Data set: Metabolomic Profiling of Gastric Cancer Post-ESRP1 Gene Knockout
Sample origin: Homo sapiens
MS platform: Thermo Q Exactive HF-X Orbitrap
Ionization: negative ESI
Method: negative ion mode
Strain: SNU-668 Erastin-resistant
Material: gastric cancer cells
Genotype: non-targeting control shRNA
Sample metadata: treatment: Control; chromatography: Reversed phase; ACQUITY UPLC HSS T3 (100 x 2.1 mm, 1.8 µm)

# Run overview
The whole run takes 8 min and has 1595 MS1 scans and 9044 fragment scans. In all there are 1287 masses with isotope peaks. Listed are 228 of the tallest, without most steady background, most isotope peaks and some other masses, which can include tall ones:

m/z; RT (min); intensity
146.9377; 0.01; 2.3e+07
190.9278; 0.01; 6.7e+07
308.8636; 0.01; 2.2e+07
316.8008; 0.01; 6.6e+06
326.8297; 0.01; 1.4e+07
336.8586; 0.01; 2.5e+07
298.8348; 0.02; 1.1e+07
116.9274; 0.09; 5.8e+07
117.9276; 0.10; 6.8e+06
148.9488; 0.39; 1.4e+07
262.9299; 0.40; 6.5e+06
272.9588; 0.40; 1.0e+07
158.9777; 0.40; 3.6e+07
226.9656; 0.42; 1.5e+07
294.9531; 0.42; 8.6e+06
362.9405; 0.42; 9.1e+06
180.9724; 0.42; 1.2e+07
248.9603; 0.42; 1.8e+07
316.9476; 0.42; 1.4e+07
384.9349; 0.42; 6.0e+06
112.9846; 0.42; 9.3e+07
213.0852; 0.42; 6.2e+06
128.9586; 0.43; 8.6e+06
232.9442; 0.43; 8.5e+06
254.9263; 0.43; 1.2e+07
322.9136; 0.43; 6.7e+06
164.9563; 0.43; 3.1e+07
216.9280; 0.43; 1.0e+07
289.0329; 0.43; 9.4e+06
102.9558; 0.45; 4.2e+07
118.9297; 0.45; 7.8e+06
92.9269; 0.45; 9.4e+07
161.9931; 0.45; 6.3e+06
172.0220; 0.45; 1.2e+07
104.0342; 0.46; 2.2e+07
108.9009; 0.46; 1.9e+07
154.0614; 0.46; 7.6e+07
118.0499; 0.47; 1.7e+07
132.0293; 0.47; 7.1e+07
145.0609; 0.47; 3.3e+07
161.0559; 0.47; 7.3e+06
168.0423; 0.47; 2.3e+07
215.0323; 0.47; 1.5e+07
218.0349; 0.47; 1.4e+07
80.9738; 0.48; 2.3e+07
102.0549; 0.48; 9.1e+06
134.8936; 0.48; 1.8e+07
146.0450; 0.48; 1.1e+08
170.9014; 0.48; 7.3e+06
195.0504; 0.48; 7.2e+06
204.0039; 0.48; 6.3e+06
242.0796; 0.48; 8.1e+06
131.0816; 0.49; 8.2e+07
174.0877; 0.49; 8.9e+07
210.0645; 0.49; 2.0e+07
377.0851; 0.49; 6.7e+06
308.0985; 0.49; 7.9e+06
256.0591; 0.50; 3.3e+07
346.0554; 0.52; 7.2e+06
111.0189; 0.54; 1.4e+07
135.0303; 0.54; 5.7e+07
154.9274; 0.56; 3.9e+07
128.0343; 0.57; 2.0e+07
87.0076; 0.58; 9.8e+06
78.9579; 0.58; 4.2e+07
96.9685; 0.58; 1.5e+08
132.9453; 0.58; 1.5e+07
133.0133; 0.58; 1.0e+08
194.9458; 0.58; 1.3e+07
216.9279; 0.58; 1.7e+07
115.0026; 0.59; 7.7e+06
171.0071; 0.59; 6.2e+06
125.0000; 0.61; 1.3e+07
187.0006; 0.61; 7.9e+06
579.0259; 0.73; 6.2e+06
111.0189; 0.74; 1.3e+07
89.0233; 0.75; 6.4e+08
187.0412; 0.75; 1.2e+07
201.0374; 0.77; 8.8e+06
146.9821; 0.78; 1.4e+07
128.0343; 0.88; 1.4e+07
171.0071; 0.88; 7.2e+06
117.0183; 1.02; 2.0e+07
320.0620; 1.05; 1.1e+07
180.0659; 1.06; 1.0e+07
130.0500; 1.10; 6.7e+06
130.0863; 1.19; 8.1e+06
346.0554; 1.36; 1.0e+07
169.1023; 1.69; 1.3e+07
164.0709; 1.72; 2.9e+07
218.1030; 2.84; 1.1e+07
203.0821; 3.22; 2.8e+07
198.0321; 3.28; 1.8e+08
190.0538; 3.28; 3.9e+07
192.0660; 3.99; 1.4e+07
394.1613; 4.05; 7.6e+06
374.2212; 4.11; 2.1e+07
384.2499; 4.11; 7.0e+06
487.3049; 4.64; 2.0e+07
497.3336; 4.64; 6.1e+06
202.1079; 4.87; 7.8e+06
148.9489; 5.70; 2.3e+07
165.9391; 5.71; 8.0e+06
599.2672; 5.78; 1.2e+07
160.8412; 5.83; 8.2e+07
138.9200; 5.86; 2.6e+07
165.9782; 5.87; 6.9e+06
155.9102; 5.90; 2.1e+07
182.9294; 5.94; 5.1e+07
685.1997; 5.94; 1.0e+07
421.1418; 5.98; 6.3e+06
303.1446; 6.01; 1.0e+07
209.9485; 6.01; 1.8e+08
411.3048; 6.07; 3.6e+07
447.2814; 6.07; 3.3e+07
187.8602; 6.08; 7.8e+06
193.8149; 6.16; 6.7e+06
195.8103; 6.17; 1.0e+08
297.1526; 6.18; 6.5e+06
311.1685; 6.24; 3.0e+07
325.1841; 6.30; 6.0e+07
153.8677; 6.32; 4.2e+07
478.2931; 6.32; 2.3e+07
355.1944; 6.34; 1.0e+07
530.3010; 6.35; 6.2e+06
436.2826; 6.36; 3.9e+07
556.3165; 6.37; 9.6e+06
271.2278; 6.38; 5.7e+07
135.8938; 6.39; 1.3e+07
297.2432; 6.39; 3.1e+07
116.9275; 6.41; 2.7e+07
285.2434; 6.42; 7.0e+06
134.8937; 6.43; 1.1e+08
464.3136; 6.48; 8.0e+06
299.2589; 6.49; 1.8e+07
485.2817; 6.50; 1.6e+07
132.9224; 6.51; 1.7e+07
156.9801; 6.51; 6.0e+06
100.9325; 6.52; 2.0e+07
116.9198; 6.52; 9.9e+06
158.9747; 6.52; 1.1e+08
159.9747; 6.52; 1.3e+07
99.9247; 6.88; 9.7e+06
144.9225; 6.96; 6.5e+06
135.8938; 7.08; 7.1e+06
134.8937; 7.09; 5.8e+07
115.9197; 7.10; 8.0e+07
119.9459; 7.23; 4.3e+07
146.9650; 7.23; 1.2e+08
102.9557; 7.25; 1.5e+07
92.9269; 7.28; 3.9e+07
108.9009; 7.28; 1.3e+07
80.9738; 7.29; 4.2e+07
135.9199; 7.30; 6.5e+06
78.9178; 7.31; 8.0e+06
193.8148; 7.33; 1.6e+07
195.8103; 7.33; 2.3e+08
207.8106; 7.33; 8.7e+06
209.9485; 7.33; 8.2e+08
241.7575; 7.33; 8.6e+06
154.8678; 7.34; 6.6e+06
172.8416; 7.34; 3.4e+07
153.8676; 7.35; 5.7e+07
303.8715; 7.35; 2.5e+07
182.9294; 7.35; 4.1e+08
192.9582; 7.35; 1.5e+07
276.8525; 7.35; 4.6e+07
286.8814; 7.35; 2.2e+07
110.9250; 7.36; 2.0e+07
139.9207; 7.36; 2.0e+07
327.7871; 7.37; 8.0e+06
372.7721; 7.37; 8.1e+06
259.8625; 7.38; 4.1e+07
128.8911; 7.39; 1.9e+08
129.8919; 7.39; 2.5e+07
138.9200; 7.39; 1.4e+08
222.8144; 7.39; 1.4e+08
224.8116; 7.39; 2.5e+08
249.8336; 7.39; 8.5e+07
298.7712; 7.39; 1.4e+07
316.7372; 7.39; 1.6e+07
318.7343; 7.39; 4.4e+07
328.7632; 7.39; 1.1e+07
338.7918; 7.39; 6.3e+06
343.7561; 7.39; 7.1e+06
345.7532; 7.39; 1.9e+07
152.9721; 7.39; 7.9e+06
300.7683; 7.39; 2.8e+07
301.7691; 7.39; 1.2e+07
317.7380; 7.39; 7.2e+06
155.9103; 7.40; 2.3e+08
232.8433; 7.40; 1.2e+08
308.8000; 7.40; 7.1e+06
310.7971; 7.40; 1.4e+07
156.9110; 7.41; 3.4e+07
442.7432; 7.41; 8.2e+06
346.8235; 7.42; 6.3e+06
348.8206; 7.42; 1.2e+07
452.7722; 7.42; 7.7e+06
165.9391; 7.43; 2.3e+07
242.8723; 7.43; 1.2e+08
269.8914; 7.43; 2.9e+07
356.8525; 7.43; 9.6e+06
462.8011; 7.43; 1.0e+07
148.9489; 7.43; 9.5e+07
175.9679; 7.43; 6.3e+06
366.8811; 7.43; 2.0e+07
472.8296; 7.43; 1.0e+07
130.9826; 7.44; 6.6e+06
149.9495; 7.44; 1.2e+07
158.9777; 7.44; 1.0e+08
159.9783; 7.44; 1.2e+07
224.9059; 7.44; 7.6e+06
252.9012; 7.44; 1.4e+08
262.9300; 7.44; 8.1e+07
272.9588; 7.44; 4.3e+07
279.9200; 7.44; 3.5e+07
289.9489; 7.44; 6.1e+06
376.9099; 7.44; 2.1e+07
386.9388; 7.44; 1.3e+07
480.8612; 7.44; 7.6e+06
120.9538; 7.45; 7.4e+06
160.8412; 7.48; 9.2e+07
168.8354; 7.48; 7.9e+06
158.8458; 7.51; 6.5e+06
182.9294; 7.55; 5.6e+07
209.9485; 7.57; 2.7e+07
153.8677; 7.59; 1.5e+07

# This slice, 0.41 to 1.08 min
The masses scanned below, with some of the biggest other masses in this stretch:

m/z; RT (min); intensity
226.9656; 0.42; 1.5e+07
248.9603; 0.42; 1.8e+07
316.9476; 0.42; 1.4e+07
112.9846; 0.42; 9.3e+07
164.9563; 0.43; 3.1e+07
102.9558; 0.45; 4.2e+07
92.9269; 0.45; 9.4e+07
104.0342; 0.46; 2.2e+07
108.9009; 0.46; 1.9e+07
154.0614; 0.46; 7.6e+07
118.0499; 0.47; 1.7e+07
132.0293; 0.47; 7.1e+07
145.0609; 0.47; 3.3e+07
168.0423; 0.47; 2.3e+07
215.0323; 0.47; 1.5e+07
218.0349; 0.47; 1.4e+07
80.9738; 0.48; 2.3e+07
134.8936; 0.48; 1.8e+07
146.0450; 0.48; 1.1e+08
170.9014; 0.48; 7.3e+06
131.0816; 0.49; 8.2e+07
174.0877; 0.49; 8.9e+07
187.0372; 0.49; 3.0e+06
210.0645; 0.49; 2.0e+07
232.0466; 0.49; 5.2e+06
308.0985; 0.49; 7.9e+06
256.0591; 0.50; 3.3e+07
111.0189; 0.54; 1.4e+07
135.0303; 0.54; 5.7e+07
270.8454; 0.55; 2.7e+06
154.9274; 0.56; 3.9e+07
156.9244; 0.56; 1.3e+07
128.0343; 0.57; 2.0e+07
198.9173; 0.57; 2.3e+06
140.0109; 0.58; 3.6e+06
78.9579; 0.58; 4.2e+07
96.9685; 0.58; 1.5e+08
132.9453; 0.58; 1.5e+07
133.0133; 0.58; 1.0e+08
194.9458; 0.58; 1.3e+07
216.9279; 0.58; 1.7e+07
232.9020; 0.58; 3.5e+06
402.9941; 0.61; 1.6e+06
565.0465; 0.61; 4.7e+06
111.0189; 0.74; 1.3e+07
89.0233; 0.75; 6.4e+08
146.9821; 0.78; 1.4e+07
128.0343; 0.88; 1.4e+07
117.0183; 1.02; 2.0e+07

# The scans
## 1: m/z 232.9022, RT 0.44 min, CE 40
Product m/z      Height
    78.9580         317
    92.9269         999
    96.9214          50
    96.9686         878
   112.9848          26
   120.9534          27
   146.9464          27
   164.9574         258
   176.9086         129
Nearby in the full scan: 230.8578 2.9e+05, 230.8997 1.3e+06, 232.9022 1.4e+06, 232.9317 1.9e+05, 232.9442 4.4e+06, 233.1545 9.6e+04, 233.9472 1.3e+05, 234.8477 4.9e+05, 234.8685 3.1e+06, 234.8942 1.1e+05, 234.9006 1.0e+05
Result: Reads as inorganic or metal-containing ion. Estimated probability 0.80. The spectrum may be mixed.

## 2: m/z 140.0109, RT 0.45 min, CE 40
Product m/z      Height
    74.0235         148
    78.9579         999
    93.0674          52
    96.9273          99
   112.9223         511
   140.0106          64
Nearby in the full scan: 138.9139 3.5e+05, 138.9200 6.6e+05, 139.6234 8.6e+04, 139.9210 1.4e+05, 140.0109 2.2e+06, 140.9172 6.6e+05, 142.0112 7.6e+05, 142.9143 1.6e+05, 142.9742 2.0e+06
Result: Likely formula C2H8NO4P ([M-H]-, ion C2H7NO4P-). Estimated probability 0.89. Class: Organic phosphoric acids and derivatives.
Peak assignments: m/z 140.0106 precursor; m/z 78.9579 O3P- loss of C2H7NO
Candidates for C2H8NO4P [M-H]-, with the chance of each: Ethanolamine phosphate, NCCOP(=O)(O)O (0.31); [methoxy(methyl)amino]phosphonic acid, CON(C)P(=O)(O)O (0.05); something else (0.64)

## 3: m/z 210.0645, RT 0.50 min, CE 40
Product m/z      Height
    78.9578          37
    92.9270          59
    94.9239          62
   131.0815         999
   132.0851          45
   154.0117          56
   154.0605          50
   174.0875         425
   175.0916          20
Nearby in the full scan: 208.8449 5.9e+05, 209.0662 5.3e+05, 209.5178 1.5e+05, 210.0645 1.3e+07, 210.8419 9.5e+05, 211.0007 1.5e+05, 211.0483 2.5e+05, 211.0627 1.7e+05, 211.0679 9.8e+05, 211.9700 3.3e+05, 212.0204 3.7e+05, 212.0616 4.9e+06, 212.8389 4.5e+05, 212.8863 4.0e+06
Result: [M+Cl]- of C6H13N3O3: Citrulline, NC(=O)NCCCC(N)C(=O)O. Estimated probability 0.98.
Peak assignments: m/z 174.0875 C6H12N3O3- loss of HCl; m/z 131.0815 C5H11N2O2- loss of CH2ClNO
Candidates for C6H13N3O3 [M+Cl]-, with the chance of each: Citrulline, NC(=O)NCCCC(N)C(=O)O (0.98); something else (0.02)

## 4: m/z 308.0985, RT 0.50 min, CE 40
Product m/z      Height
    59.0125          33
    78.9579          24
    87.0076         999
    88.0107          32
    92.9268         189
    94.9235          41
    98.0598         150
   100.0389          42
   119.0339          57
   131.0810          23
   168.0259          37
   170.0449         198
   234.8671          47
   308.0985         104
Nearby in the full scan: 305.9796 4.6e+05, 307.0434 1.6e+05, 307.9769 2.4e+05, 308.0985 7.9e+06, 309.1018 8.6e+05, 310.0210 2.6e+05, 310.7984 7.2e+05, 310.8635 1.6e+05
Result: Putatively N-acetylneuraminate (C11H19NO9, [M-H]-): C1(O)CC(O)(C(=O)O)OC(C(O)C(O)CO)C1NC(C)=O Could also be Aceneuramic acid (CC(=O)NC(C(O)CC(=O)C(=O)O)C(O)C(O)C(O)CO).
Peak assignments: m/z 308.0985 precursor; m/z 170.0449 C7H8NO4-; m/z 119.0339 C4H7O4-; m/z 100.0389 C4H6NO2-; m/z 98.0598 C5H8NO-; m/z 87.0076 C3H3O3-; m/z 59.0125 C2H3O2-

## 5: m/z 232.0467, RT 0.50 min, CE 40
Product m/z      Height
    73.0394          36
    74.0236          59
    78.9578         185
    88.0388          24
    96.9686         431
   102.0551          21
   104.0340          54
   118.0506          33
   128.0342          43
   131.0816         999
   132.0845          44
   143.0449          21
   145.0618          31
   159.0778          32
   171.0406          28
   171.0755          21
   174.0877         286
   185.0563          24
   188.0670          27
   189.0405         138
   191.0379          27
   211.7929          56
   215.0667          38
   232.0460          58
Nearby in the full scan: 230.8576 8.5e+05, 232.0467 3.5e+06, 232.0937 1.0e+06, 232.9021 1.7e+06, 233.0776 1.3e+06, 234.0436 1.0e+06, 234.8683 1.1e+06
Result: Composition C6H12ClN3NaO3-; not identified further. Another ion of the same compound would help confirm this. Estimated probability 0.96.
Peak assignments: m/z 232.0460 precursor; m/z 189.0405 C5H11ClN2NaO2- loss of HNCO; m/z 174.0877 C6H12N3O3- loss of ClNa; m/z 131.0816 C5H11N2O2-; m/z 128.0342 C5H6NO3-; m/z 104.0340 C3H6NO3-; m/z 96.9686 CH2ClO3-; m/z 78.9578 CClO2-; m/z 74.0236 C2H4NO2-

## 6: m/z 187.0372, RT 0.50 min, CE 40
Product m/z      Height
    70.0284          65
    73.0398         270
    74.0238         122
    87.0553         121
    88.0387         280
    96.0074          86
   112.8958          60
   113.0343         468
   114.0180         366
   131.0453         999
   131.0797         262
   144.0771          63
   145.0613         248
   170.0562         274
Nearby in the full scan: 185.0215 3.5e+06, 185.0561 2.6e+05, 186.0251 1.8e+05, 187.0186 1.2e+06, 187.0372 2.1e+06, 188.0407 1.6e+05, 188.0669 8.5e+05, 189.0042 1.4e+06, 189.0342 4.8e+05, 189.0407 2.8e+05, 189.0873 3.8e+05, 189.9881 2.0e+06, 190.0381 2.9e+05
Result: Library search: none. Formula: undetermined.

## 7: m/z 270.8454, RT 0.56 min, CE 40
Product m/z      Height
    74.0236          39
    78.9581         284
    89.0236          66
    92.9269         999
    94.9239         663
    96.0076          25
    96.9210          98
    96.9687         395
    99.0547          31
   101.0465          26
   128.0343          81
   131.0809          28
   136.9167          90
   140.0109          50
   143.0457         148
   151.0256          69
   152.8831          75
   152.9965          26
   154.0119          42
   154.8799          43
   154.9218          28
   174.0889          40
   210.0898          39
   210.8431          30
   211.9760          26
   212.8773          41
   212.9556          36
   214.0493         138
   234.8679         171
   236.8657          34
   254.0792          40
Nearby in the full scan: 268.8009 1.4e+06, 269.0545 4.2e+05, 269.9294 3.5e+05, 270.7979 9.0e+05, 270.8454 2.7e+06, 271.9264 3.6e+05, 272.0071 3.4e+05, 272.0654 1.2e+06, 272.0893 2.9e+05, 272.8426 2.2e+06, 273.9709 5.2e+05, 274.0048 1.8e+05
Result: Reads as inorganic or metal-containing ion. Estimated probability 0.80.

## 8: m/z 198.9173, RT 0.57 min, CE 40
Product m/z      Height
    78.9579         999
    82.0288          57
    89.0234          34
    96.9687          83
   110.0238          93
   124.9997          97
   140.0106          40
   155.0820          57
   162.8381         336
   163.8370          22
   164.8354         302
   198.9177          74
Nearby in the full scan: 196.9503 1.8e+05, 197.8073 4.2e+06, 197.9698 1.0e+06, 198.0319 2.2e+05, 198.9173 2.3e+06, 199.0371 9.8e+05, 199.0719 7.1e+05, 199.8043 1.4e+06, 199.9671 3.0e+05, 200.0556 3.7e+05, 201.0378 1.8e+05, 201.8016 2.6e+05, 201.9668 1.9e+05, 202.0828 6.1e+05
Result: Reads as inorganic or metal-containing ion. Estimated probability 0.80.

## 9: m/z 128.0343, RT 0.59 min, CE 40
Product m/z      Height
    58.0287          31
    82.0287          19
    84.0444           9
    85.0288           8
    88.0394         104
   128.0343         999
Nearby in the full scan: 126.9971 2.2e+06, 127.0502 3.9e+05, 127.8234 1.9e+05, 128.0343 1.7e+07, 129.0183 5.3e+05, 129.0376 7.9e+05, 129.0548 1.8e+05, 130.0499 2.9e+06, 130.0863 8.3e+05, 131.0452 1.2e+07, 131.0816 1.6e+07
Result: Composition C5H6NO3-; not identified further. Estimated probability 0.92.
Peak assignments: m/z 128.0343 precursor; m/z 85.0288 C4H5O2- loss of HNCO; m/z 84.0444 C4H6NO- loss of CO2; m/z 82.0287 C4H4NO- loss of CH2O2; m/z 58.0287 C2H4NO- loss of C3H2O2

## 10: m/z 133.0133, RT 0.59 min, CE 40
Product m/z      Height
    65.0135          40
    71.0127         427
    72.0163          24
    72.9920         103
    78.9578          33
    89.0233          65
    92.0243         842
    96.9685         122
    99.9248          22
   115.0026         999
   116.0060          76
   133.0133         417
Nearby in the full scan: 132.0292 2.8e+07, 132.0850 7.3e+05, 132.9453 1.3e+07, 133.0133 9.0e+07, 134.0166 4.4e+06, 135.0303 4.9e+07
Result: Composition C4H5O5-; not identified further. Estimated probability 0.92.
Peak assignments: m/z 133.0133 precursor; m/z 115.0026 C4H3O4- loss of H2O; m/z 89.0233 C3H5O3- loss of CO2; m/z 72.9920 C2HO3- loss of C2H4O2; m/z 71.0127 C3H3O2- loss of CH2O3

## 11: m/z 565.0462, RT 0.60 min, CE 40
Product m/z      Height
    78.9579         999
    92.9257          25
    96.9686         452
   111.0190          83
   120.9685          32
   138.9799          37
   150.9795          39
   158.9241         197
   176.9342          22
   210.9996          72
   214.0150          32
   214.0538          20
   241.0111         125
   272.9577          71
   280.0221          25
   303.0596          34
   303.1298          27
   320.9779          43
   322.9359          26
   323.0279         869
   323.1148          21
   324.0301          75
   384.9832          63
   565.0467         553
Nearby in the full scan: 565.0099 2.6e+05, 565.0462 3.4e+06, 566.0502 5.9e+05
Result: Uridine diphosphate glucose, C15H24N2O17P2, [M-H]-, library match (level 2). SMILES P(=O)(O)(OC1OC(CO)C(O)C(O)C1O)OP(=O)(O)OCC1OC(n2ccc(=O)[nH]c2=O)C(O)C1O No standard was run, so an isomer is possible.
Peak assignments: m/z 565.0467 precursor; m/z 323.0279 C7H17O10P2-; m/z 241.0111 C6H10O8P-; m/z 210.9996 C5H8O7P-; m/z 150.9795 C3H4O5P-; m/z 138.9799 C2H4O5P-; m/z 120.9685 C2H2O4P-; m/z 111.0190 C4H3N2O2-; m/z 96.9686 H2O4P-; m/z 78.9579 O3P-

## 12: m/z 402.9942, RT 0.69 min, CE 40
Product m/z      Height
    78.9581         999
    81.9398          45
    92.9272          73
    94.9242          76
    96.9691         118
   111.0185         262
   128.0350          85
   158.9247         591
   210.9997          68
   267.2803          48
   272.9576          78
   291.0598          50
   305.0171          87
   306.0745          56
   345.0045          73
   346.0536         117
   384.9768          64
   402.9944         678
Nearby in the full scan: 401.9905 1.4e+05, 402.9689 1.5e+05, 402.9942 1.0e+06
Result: Uridine 5'-diphosphate, C9H14N2O12P2, [M-H]-, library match (level 2). SMILES O=c1ccn(C2OC(COP(=O)(O)OP(=O)(O)O)C(O)C2O)c(=O)[nH]1.
Peak assignments: m/z 402.9944 precursor; m/z 305.0171 C9H10N2O8P- loss of H3PO4; m/z 111.0185 C4H3N2O2-; m/z 96.9691 H2O4P- dihydrogen phosphate; m/z 78.9581 O3P- metaphosphate

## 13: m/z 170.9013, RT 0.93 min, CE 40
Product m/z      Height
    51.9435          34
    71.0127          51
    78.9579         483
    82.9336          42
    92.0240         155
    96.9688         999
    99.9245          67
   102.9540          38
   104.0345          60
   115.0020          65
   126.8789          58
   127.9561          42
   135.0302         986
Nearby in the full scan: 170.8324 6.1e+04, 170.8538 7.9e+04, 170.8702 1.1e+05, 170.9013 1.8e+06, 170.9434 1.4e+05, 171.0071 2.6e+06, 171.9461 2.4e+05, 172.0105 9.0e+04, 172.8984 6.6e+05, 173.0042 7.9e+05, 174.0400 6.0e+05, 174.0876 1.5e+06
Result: Reads as inorganic or metal-containing ion. Estimated probability 0.80. The spectrum may be mixed.

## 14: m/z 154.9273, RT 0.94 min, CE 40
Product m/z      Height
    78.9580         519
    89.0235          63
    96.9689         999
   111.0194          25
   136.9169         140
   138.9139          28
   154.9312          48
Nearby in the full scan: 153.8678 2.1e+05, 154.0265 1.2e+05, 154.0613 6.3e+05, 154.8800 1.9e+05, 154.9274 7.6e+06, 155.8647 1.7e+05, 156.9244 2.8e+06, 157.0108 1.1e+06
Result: Reads as inorganic or metal-containing ion. Estimated probability 0.80.

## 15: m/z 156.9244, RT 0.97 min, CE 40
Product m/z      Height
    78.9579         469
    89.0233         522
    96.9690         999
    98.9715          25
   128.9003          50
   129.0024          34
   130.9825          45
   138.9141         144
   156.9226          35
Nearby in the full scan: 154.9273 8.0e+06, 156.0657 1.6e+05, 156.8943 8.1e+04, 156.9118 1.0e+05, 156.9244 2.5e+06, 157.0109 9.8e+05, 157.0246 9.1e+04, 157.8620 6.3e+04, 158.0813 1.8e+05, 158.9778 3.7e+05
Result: Reads as inorganic or metal-containing ion. Estimated probability 0.80.

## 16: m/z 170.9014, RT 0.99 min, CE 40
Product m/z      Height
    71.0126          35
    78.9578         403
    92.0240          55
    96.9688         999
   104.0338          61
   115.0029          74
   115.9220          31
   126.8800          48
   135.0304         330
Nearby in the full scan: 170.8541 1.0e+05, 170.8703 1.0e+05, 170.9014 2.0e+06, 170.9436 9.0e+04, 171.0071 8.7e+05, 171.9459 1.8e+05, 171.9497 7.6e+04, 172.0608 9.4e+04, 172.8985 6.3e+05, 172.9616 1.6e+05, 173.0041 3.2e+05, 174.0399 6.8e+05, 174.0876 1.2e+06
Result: Reads as inorganic or metal-containing ion. Estimated probability 0.80.

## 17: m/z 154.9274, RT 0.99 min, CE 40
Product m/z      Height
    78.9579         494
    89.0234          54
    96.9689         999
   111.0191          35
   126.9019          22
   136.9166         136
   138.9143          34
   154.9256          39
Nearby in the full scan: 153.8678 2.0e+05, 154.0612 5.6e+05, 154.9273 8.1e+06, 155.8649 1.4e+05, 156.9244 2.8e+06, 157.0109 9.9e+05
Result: Reads as inorganic or metal-containing ion. Estimated probability 0.80.

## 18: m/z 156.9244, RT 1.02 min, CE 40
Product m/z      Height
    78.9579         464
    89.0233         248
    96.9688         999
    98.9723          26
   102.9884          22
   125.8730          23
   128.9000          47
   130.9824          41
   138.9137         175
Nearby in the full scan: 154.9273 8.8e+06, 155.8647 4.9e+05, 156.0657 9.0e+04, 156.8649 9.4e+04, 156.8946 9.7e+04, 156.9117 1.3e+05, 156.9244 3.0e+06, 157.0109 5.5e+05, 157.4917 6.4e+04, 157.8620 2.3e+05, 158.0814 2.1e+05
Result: Reads as inorganic or metal-containing ion. Estimated probability 0.80.

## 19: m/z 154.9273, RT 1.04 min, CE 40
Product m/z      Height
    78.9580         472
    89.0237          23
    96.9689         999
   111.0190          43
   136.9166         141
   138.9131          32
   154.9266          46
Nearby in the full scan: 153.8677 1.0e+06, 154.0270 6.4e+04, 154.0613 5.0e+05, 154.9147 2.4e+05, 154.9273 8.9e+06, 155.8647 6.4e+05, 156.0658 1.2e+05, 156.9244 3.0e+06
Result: Reads as inorganic or metal-containing ion. Estimated probability 0.80.

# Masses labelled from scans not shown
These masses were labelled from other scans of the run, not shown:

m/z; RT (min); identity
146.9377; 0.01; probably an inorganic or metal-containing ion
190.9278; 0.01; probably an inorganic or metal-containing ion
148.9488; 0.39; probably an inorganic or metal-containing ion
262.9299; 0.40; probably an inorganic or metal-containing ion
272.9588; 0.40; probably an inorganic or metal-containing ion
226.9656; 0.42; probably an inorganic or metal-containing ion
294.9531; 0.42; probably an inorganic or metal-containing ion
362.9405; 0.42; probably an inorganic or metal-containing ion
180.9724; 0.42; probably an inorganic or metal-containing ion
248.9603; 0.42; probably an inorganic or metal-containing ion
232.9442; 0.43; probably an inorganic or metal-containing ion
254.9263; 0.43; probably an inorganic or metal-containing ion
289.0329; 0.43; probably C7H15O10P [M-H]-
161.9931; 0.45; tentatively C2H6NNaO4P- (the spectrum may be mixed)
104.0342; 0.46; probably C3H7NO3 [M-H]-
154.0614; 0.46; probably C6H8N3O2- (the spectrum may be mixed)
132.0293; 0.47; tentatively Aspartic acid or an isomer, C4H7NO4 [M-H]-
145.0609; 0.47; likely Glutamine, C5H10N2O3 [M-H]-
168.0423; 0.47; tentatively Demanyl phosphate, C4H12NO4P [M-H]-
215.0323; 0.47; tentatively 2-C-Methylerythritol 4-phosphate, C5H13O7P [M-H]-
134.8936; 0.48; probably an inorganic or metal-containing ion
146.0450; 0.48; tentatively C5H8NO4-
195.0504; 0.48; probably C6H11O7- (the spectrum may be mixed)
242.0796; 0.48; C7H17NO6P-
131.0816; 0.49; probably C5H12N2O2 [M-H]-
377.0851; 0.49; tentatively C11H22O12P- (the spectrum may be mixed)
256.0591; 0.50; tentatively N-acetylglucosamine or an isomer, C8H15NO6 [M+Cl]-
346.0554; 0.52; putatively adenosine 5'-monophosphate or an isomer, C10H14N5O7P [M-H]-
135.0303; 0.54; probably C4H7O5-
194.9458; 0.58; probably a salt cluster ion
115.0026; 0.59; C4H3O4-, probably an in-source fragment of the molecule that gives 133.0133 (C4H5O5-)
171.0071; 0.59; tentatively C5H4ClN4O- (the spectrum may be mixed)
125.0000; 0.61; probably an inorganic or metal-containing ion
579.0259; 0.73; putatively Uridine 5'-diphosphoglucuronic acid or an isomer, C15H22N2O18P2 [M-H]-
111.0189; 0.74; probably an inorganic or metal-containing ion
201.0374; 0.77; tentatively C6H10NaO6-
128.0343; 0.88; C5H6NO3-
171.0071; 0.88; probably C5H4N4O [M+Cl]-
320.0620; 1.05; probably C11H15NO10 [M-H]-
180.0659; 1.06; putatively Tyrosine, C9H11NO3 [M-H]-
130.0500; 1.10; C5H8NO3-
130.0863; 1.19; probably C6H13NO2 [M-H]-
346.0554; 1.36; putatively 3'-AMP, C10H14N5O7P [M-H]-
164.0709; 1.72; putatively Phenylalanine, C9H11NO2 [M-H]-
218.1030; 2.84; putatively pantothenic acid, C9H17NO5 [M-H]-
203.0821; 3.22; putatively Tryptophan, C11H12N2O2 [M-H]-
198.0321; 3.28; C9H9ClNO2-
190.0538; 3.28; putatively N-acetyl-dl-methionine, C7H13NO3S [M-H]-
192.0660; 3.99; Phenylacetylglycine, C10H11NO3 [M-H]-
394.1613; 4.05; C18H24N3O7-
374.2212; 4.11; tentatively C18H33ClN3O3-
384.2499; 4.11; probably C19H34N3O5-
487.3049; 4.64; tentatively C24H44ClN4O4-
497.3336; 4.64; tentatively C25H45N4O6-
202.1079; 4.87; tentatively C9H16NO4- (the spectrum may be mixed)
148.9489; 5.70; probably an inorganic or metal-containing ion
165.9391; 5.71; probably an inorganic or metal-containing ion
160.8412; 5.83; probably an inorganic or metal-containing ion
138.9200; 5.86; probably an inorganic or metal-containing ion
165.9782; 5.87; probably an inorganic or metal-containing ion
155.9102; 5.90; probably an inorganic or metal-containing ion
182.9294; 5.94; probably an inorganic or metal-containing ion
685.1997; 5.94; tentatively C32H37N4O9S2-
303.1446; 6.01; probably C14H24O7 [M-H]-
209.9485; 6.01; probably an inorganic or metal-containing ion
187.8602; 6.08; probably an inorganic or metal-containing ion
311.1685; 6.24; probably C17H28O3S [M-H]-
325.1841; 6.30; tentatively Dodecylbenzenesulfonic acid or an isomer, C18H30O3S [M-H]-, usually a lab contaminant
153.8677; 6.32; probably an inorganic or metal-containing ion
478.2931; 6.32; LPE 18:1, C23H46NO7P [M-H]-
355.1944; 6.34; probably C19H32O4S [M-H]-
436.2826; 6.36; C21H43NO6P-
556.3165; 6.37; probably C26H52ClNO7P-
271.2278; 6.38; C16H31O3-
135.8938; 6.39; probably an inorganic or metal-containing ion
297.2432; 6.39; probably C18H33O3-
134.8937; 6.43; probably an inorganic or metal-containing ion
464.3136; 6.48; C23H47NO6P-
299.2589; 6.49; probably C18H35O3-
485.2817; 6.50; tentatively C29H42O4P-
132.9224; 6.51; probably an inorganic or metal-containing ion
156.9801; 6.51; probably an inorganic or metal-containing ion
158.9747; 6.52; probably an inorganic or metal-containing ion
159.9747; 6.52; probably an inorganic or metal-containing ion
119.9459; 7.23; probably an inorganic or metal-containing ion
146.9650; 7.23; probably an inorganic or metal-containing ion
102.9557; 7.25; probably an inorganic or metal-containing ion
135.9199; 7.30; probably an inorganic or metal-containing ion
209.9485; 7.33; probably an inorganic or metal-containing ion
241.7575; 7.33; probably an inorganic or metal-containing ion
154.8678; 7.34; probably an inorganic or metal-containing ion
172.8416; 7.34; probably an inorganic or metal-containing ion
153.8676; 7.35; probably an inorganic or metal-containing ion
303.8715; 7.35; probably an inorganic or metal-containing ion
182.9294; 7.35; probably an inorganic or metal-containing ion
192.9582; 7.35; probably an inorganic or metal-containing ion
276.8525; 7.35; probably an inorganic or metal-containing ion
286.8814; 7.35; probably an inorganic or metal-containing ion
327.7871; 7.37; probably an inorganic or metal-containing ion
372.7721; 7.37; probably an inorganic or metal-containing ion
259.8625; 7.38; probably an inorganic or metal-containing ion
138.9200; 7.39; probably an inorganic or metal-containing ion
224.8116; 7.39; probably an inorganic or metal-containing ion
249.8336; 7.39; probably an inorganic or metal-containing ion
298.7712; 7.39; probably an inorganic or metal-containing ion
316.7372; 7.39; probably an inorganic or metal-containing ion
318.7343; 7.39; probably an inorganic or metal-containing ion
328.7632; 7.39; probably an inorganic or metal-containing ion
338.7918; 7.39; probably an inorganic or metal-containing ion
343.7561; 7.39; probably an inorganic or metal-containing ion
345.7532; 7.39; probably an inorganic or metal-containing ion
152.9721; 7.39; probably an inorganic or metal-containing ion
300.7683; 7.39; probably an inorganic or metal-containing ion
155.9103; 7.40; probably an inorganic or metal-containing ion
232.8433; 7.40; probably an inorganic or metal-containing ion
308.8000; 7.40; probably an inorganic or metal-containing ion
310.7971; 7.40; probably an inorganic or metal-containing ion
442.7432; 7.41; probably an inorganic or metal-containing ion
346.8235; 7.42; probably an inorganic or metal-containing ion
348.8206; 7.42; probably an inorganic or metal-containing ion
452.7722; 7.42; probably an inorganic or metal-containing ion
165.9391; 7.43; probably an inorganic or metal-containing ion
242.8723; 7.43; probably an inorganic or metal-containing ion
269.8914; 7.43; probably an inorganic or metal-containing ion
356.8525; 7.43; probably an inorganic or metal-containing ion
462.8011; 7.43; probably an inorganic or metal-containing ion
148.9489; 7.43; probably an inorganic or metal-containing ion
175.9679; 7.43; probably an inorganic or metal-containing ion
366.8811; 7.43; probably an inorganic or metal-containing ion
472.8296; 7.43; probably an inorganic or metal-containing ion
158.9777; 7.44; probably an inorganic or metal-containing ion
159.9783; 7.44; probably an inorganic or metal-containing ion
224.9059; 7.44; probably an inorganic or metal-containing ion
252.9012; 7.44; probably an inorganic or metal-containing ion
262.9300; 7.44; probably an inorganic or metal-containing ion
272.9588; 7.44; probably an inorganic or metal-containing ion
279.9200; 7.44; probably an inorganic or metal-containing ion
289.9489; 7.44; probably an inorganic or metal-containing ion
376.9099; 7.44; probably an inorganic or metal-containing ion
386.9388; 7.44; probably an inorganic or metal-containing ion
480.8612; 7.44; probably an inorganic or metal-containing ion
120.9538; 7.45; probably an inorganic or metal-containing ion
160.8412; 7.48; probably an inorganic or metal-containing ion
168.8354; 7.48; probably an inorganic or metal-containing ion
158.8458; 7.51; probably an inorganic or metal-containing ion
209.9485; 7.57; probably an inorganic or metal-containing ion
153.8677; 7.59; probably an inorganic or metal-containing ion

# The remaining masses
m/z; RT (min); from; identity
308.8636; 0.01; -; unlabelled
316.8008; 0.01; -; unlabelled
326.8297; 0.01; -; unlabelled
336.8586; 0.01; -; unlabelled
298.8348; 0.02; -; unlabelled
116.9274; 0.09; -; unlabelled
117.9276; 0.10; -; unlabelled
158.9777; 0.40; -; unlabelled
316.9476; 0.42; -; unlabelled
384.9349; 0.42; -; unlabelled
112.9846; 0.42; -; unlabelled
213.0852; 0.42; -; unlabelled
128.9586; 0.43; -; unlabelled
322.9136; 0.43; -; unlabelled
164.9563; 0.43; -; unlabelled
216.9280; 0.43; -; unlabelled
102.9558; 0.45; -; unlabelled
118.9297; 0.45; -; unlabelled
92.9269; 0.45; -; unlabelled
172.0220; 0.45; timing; probably [M-H+HCOONa]- of the molecule that gives 104.0342 (C3H7NO3)
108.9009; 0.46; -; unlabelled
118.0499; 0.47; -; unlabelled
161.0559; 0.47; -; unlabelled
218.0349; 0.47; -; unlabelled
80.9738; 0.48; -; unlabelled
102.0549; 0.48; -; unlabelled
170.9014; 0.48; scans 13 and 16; probably an inorganic or metal-containing ion
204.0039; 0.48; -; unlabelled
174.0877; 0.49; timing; probably [M-H]- of the molecule that gives 210.0645 (Citrulline)
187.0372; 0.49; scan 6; unlabelled
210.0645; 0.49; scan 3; Citrulline, C6H13N3O3 [M+Cl]-
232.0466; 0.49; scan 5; probably C6H12ClN3NaO3-
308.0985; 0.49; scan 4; putatively N-acetylneuraminate or an isomer, C11H19NO9 [M-H]-
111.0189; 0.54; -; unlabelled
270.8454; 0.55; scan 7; probably an inorganic or metal-containing ion
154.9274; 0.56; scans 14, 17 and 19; probably an inorganic or metal-containing ion
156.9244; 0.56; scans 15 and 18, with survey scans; probably an isotope peak of 154.9274
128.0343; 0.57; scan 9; C5H6NO3-
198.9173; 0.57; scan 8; probably an inorganic or metal-containing ion
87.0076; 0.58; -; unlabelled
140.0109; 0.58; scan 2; probably C2H8NO4P [M-H]-
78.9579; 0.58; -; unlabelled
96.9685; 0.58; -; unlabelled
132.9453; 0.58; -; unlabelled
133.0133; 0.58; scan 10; C4H5O5-
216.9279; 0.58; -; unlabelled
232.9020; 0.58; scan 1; probably an inorganic or metal-containing ion
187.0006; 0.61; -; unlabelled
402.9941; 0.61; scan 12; putatively Uridine 5'-diphosphate, C9H14N2O12P2 [M-H]-
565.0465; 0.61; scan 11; putatively Uridine diphosphate glucose or an isomer, C15H24N2O17P2 [M-H]-
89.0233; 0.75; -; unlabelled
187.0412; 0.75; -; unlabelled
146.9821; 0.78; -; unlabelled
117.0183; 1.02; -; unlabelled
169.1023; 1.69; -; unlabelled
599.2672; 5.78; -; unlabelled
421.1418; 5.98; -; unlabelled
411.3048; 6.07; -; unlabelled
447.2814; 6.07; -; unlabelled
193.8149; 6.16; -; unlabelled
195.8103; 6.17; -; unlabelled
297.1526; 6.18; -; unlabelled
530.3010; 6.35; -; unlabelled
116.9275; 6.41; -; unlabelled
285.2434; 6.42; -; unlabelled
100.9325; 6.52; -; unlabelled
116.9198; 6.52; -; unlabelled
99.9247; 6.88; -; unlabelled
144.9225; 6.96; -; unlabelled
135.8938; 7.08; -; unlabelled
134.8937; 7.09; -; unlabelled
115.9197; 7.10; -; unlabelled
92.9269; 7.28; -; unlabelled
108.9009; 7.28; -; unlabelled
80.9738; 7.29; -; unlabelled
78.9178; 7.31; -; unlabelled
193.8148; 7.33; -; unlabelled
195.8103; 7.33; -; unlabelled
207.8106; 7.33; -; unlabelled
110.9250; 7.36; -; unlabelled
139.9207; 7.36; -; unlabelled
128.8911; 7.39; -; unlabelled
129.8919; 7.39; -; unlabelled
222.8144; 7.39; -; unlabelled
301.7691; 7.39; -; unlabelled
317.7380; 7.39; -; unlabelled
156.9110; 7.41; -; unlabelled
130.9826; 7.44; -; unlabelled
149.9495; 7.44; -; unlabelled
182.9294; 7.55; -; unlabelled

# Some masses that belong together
- At 0.46 min, 2 masses probably come from one molecule, C3H7NO3: 104.0342 [M-H]- and 172.0220 [M-H+HCOONa]-.
- At 0.49 min, 2 masses probably come from one molecule, Citrulline (C6H13N3O3): 210.0645 [M+Cl]- and 174.0877 [M-H]-.